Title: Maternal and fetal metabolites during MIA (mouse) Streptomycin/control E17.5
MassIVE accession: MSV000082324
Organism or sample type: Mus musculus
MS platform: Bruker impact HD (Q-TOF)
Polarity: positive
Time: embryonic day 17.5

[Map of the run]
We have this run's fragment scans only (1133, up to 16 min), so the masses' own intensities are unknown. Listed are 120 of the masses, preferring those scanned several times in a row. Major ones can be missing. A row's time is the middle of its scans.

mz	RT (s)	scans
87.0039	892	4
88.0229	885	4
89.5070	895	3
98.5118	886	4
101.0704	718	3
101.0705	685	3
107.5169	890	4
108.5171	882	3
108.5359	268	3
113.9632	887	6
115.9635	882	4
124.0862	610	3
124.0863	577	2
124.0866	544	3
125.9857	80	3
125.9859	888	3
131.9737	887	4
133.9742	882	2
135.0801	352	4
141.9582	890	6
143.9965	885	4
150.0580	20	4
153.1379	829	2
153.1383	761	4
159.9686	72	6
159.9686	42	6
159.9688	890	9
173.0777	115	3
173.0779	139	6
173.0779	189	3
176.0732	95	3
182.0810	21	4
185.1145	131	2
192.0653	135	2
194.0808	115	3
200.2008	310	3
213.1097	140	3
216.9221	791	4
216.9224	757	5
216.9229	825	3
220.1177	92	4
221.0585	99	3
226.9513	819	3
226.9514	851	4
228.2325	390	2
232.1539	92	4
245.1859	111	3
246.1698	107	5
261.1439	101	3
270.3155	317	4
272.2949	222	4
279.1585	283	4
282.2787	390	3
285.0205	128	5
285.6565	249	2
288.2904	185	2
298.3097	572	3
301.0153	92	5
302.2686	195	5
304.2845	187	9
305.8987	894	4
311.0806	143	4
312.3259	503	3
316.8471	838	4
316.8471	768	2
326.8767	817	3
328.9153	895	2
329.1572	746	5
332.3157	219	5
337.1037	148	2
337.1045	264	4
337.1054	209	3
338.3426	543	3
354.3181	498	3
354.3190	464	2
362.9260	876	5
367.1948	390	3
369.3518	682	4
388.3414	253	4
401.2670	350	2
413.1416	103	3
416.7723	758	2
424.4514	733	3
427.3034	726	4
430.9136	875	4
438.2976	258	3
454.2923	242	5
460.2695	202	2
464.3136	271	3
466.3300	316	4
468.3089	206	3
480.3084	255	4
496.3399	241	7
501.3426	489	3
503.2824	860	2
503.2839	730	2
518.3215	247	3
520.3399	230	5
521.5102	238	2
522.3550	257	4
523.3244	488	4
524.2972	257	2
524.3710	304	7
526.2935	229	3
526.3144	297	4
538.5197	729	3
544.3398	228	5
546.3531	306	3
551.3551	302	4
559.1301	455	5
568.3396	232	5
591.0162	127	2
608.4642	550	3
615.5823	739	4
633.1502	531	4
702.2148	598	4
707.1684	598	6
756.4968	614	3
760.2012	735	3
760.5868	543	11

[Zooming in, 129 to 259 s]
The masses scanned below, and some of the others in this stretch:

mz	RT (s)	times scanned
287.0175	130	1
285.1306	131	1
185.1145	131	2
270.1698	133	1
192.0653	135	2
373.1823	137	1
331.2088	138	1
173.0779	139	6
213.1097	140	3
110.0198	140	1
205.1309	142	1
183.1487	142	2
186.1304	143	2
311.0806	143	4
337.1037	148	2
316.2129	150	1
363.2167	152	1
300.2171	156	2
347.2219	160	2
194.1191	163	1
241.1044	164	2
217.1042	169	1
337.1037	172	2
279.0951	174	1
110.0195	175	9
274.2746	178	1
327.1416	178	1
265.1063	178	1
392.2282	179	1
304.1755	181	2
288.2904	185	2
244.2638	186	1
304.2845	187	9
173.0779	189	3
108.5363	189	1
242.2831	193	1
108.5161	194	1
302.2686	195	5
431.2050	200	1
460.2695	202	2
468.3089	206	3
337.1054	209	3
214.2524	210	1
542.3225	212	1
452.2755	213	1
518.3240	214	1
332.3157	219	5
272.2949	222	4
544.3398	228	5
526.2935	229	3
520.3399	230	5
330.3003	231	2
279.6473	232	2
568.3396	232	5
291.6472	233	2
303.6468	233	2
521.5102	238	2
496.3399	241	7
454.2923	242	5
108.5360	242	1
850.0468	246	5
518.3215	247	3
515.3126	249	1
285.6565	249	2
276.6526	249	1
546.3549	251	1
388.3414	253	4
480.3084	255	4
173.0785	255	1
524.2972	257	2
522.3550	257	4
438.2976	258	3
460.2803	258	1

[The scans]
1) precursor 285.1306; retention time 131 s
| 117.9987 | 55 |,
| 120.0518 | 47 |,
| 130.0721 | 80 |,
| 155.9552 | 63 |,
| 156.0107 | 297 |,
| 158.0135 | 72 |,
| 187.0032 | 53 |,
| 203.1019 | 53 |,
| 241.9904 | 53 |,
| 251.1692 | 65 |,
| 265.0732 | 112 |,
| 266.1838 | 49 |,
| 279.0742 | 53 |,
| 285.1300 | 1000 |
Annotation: Best ion formula, uncertain: C12H22NaO6+. Another ion of the same compound would help confirm this.

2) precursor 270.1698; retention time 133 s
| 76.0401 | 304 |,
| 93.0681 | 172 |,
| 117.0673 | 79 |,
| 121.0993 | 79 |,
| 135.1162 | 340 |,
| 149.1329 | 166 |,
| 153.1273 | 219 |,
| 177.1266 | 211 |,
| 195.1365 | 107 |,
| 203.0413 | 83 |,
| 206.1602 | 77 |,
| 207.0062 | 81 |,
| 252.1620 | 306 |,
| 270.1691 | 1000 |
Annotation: C14H24NO4+; most likely C14H23NO4 as [M+H]+. No structure assigned.

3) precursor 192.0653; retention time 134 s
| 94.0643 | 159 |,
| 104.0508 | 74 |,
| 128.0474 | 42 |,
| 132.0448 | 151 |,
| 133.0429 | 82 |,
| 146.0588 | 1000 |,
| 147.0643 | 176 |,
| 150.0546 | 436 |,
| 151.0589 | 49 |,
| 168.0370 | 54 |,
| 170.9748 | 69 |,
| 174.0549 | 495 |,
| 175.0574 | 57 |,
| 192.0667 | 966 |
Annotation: Precursor loses H2O to 174.0549, C2H2O to 150.0546, CH2O2 to 146.0588. Formula candidates: C10H10NO3+ 0.98. If right, neutral C10H9NO3, [M+H]+. Under C10H10NO3+: peaks explained: 174.0549 C10H8NO2+, 150.0546 C8H8NO2+, 146.0588 C9H8NO+, 132.0448 C8H6NO+, 94.0643 C6H8N+.

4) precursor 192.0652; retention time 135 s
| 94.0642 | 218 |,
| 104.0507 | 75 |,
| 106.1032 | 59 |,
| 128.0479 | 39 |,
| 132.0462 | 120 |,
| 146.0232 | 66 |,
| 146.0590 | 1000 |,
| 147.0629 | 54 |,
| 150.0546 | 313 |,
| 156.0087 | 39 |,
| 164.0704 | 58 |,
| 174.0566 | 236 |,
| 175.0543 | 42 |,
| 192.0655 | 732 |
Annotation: C10H10NO3+; most likely C10H9NO3 as [M+H]+. No structure assigned. A better scan would help confirm this.
Peaks:
94.0642 C6H8N+
146.0590 C9H8NO+
150.0546 C8H8NO2+
164.0704 C9H10NO2+
192.0655 precursor

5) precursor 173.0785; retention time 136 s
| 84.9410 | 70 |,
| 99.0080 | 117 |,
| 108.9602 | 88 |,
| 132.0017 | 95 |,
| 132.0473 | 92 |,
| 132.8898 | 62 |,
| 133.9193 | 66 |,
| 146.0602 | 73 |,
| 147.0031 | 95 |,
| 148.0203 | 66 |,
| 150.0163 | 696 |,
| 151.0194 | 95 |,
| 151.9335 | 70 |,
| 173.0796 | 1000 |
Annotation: No confident match or formula.

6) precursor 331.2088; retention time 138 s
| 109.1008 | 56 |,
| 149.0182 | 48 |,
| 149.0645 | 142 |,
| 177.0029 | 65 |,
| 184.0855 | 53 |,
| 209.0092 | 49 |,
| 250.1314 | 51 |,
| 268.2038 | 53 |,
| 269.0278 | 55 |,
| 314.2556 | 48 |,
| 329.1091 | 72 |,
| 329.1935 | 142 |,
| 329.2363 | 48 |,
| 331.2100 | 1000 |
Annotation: Unknown.

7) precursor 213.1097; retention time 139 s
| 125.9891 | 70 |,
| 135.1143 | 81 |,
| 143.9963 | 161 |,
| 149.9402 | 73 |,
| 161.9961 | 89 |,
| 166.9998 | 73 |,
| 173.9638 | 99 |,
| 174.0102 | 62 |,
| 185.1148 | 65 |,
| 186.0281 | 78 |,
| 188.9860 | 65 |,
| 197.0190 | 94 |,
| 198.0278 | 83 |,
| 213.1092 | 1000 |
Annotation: Precursor loses CO to 185.1148.

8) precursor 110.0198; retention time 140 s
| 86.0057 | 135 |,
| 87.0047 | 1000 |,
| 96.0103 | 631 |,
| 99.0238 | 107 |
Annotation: Likely inorganic or metal-containing ion. A better scan would help confirm this.

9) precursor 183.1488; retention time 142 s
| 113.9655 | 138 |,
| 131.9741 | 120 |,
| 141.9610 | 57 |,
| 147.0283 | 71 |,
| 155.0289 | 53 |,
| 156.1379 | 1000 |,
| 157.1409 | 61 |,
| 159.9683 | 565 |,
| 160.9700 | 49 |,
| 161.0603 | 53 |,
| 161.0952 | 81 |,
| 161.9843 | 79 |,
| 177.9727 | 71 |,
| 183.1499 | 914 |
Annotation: C10H19N2O+; most likely C10H18N2O as [M+H]+. No structure assigned. A better scan would help confirm this.
Peaks:
156.1379 C9H18NO+
183.1499 precursor

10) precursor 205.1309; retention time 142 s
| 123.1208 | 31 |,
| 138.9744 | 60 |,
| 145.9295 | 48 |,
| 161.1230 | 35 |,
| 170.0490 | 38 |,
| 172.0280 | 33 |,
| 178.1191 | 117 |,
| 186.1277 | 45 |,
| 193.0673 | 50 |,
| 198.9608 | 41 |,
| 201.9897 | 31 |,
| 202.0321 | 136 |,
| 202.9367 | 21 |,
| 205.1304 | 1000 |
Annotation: Comes out with scan 9, and the two masses fit one molecule, C10H18N2O, as [M+H]+ there and [M+Na]+ here. That would make the ion C10H18N2NaO+.

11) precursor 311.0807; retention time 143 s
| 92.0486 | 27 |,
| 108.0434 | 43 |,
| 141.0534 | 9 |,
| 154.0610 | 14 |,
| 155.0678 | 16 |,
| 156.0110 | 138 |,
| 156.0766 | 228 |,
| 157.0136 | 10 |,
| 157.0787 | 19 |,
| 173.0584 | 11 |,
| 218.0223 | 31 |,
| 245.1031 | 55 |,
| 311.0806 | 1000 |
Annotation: Neutral formula C12H14N4O4S ([M+H]+); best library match Sulfadimethoxine, SMILES COc1cc(NS(=O)(=O)c2ccc(N)cc2)nc(OC)n1. The isomer Sulfadoxine (COc1ncnc(NS(=O)(=O)c2ccc(N)cc2)c1OC) fits about as well. Compound class: Benzenoids / Benzene and substituted derivatives.
Peaks:
92.0486 C6H6N+
108.0434 C6H6NO+
154.0610 C6H8N3O2+
156.0110 C6H6NO2S+
156.0766 C6H10N3O2+
218.0223 C6H8N3O4S+
245.1031 C12H13N4O2+
311.0806 precursor

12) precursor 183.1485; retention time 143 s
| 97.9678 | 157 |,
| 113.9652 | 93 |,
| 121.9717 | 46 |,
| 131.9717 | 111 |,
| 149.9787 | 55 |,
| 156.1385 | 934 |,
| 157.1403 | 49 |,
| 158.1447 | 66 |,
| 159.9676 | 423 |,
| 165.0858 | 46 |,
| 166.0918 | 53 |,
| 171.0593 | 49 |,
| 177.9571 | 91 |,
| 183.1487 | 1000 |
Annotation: C10H19N2O+; most likely C10H18N2O as [M+H]+. No structure assigned.
Peaks:
156.1385 C9H18NO+
183.1487 precursor

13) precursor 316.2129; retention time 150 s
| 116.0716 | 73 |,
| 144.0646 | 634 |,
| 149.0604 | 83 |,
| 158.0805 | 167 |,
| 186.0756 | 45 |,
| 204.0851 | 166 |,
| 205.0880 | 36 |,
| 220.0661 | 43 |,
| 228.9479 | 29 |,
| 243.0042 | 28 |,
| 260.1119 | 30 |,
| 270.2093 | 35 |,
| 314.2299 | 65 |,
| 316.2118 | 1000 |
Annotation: C16H30NO5+; most likely C16H29NO5 as [M+H]+. No structure assigned.
Peaks:
144.0646 C6H10NO3+
149.0604 C9H9O2+
158.0805 C7H12NO3+
186.0756 C8H12NO4+
204.0851 C8H14NO5+
316.2118 precursor

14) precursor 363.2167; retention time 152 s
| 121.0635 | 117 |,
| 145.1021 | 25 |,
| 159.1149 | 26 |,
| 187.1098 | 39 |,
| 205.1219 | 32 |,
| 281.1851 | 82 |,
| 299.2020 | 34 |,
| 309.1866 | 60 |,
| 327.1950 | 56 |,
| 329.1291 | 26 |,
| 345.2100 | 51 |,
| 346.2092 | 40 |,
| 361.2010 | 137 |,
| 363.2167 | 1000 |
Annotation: Ion formula C21H31O5+; adduct and structure open.

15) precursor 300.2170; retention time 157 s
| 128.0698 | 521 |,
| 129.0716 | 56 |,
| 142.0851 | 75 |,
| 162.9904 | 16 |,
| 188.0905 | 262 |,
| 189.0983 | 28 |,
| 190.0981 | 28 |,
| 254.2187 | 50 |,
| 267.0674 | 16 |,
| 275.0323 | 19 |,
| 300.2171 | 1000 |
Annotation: C16H30NO4+; most likely C16H29NO4 as [M+H]+. No structure assigned. A better scan would help confirm this.
Peaks:
128.0698 C6H10NO2+
142.0851 C7H12NO2+
188.0905 C8H14NO4+
300.2171 precursor

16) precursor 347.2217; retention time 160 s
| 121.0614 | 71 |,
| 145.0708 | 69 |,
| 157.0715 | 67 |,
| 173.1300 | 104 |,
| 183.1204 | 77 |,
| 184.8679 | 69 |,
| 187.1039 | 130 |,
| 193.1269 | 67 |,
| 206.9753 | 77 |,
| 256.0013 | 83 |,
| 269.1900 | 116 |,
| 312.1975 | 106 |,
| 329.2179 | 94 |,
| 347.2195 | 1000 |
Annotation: Best ion formula, uncertain: C21H31O4+.

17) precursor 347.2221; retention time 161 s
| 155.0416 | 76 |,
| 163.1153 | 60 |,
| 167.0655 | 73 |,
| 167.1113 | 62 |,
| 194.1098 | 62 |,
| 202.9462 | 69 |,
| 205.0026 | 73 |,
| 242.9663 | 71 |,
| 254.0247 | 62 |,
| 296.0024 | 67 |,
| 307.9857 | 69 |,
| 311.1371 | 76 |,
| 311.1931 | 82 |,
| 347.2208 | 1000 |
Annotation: Best ion formula, uncertain: C21H31O4+.

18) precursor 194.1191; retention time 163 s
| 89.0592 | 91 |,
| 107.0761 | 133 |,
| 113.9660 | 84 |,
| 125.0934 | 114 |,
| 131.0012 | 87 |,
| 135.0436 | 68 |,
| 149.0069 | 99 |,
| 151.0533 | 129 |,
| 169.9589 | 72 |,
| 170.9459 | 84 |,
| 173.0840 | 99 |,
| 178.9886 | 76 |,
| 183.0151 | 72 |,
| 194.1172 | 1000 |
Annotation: Best ion formula, uncertain: C11H16NO2+. A better scan would help confirm this.

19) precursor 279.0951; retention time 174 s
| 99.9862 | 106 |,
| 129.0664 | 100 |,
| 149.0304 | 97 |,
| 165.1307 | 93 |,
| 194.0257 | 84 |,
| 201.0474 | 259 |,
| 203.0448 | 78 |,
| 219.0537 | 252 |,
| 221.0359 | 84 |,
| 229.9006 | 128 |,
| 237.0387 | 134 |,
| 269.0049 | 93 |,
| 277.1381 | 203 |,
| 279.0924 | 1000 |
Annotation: Best ion formula, uncertain: C18H16OP+. A better scan would help confirm this.

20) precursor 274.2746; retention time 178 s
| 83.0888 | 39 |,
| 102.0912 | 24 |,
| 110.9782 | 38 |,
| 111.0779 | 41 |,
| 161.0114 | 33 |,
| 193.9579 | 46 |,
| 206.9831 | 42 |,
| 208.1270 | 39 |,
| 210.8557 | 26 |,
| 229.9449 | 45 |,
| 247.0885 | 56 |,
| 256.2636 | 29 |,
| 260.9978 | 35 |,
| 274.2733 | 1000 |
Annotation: Best ion formula, uncertain: C16H36NO2+.

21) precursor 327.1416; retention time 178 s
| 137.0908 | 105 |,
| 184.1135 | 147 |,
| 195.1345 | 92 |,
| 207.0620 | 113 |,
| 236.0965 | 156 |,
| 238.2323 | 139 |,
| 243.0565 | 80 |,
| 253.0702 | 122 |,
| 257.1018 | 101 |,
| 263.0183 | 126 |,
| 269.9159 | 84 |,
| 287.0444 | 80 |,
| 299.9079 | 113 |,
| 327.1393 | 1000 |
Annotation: Ion formula C14H24NaO7+; adduct and structure open. Another ion of the same compound would help confirm this.

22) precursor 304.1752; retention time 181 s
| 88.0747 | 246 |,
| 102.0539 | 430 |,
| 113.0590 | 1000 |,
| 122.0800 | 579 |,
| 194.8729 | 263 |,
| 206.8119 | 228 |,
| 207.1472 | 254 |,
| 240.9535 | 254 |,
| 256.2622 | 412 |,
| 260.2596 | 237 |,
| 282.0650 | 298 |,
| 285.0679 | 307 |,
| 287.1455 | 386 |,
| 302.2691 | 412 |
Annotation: Best ion formula, uncertain: C14H26NO6+.

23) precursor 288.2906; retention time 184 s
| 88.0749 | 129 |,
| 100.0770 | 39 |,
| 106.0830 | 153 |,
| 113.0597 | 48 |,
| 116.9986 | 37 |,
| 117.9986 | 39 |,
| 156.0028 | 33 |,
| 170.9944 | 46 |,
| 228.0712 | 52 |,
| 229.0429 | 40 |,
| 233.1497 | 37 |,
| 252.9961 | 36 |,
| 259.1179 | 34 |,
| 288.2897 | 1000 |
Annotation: Best ion formula, uncertain: C17H38NO2+.

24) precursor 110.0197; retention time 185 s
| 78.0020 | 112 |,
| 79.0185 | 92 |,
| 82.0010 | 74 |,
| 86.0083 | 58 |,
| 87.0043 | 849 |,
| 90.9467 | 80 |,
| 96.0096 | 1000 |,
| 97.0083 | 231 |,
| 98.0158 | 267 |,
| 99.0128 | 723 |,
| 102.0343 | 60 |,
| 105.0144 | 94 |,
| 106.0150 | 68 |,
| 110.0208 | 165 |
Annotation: Likely inorganic or metal-containing ion. A better scan would help confirm this.

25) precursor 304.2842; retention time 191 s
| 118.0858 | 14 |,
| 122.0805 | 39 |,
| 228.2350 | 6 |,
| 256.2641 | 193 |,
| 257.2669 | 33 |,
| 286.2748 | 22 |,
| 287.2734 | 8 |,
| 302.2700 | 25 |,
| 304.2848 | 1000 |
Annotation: [M+H]+ of C17H37NO3; a weak lead is N,N-bis(2-hydroxyethyl)tridecan-1-amine oxide, CCCCCCCCCCCCC[N+]([O-])(CCO)CCO or something close to it. Class: Organonitrogen compounds.
Ranked candidates for C17H37NO3 [M+H]+:
N,N-bis(2-hydroxyethyl)tridecan-1-amine oxide, CCCCCCCCCCCCC[N+]([O-])(CCO)CCO, p=0.40
not listed, p=0.60
Peaks:
118.0858 C5H12NO2+
122.0805 C4H12NO3+
256.2641 C16H34NO+
286.2748 C17H36NO2+
304.2848 precursor

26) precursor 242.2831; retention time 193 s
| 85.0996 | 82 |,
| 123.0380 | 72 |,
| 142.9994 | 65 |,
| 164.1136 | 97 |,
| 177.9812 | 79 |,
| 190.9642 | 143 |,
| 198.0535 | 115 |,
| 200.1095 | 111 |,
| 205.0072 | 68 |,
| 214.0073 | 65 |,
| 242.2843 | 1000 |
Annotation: Best ion formula, uncertain: C16H36N+. A better scan would help confirm this.

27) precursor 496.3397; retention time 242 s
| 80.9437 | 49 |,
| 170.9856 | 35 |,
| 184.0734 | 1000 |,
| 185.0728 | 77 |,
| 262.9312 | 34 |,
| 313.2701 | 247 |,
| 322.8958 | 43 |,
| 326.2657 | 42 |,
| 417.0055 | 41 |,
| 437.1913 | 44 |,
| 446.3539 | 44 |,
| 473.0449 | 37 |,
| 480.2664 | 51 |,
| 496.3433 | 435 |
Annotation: Ion formula C24H51NO7P+; adduct and structure open. Class: Glycerophospholipids. A better scan would help confirm this.
Peaks:
184.0734 C5H15NO4P+
313.2701 C19H37O3+
326.2657 C19H36NO3+
496.3433 precursor

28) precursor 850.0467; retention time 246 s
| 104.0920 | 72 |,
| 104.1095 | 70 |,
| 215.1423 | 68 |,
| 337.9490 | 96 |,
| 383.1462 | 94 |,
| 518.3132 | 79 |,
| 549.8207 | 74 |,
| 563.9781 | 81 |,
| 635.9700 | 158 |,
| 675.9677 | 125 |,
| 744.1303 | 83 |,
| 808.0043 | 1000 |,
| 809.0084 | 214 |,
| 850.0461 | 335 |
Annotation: No confident match or formula.

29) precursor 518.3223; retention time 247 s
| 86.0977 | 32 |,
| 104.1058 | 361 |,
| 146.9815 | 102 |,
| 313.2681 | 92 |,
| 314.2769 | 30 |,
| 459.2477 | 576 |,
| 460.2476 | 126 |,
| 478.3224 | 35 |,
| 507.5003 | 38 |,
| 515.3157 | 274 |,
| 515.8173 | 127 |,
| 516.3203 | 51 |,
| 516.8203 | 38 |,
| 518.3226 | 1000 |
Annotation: Tentatively the lipid LPC 16:0 (C24H50NO7P, [M+Na]+). A better scan would help confirm this.
Peaks:
104.1058 C5H14NO+
146.9815 C2H5NaO4P+
459.2477 C21H41NaO7P+
518.3226 precursor

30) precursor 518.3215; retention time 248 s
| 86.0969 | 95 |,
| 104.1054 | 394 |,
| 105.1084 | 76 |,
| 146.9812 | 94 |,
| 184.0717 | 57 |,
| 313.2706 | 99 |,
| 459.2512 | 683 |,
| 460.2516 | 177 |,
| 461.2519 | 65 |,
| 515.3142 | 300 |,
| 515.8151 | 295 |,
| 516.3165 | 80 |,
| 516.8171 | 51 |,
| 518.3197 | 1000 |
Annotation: Ion formula C24H50NNaO7P+; adduct and structure open.

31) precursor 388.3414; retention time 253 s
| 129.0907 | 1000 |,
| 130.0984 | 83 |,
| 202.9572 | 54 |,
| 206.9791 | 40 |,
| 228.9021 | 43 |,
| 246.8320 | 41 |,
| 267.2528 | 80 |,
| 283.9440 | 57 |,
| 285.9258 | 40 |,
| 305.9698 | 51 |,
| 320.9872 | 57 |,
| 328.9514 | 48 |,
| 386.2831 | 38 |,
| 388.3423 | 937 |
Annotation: Best ion formula, uncertain: C22H46NO4+. A better scan would help confirm this.
Peaks:
129.0907 C7H13O2+
388.3423 precursor

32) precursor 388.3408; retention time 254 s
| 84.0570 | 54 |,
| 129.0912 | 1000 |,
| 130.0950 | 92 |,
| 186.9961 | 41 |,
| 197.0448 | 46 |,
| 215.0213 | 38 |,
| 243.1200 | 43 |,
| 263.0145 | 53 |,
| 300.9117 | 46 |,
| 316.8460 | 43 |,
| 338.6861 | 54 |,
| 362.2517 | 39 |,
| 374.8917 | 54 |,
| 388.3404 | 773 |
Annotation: Best ion formula, uncertain: C22H46NO4+. A better scan would help confirm this.
Peaks:
129.0912 C7H13O2+
388.3404 precursor

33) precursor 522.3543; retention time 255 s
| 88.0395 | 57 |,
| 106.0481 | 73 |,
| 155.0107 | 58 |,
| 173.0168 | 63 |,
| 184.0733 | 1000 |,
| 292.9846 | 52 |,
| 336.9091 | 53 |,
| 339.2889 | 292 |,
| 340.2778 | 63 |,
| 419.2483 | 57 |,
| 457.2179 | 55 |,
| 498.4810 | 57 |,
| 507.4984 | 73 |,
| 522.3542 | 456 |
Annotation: Best ion formula, uncertain: C26H53NO7P+.
Peaks:
88.0395 C3H6NO2+
155.0107 C3H8O5P+
184.0733 C5H15NO4P+
339.2889 C21H39O3+
522.3542 precursor

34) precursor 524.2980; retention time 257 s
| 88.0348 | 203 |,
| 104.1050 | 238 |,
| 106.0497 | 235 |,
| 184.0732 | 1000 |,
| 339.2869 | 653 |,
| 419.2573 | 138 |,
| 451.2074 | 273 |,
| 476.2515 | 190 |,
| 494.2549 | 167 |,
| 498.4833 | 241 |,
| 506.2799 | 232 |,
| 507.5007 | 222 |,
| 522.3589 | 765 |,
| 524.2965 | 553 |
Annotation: Best ion formula, uncertain: C24H47NO9P+.

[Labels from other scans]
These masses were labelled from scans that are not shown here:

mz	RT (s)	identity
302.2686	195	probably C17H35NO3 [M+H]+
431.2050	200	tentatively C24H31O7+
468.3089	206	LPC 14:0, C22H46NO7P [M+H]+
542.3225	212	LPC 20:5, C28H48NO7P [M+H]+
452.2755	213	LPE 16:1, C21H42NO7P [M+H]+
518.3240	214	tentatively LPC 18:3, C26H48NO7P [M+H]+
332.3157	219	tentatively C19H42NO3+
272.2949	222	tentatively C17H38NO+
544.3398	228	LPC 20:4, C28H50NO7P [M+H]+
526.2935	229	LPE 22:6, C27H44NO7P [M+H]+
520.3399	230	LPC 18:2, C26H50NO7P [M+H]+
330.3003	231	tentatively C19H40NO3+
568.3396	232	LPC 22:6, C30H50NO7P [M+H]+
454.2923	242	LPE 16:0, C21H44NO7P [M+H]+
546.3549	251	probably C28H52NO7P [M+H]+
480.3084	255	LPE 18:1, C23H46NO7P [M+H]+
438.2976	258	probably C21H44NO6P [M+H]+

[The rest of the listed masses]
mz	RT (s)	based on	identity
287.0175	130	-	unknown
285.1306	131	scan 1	tentatively C12H22NaO6+
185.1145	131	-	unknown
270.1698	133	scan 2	probably C14H23NO4 [M+H]+
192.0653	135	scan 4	probably C10H9NO3 [M+H]+
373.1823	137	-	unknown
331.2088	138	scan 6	unknown
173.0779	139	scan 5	unknown
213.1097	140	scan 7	unknown
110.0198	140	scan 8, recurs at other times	probably an inorganic or metal-containing ion (perhaps background, or a peak's tail)
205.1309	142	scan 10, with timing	probably [M+Na]+ of the molecule that gives 183.1487 (C10H18N2O)
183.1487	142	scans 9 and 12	probably C10H18N2O [M+H]+
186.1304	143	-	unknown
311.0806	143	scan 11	putatively Sulfadimethoxine or an isomer, C12H14N4O4S [M+H]+, often an added standard
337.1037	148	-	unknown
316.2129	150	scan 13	probably C16H29NO5 [M+H]+
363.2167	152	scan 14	probably C21H31O5+
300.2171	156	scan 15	probably C16H29NO4 [M+H]+
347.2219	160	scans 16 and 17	tentatively C21H31O4+
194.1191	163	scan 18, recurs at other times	tentatively C11H16NO2+ (perhaps background, or a peak's tail)
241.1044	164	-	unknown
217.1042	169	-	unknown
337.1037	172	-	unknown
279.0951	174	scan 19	tentatively C18H16OP+
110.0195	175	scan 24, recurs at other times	probably an inorganic or metal-containing ion (perhaps background, or a peak's tail)
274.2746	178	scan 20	tentatively C16H36NO2+
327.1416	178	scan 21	probably C14H24NaO7+
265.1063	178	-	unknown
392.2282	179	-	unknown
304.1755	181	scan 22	tentatively C14H26NO6+
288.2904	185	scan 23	tentatively C17H38NO2+
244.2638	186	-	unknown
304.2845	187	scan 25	tentatively N,N-bis(2-hydroxyethyl)tridecan-1-amine oxide or an isomer, C17H37NO3 [M+H]+, usually a lab contaminant
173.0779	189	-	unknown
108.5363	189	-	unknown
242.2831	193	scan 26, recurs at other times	tentatively C16H36N+ (perhaps background, or a peak's tail)
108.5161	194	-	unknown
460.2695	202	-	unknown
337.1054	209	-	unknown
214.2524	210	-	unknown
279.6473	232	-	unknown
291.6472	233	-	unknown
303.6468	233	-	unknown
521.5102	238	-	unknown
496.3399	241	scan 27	probably C24H51NO7P+
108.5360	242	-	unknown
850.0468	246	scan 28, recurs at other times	unknown (perhaps background, or a peak's tail)
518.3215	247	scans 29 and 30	tentatively LPC 16:0, C24H50NO7P [M+Na]+
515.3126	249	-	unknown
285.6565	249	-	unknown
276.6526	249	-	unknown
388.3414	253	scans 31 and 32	tentatively C22H46NO4+
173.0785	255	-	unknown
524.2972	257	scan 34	tentatively C24H47NO9P+
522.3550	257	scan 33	tentatively C26H53NO7P+
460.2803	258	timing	probably [M+Na]+ of the molecule that gives 438.2976 (C21H44NO6P)

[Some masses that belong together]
- At 142 s, 2 masses probably come from one molecule, C10H18N2O: 183.1487 [M+H]+ and 205.1309 [M+Na]+.
- At 258 s, 2 masses probably come from one molecule, C21H44NO6P: 438.2976 [M+H]+ and 460.2803 [M+Na]+.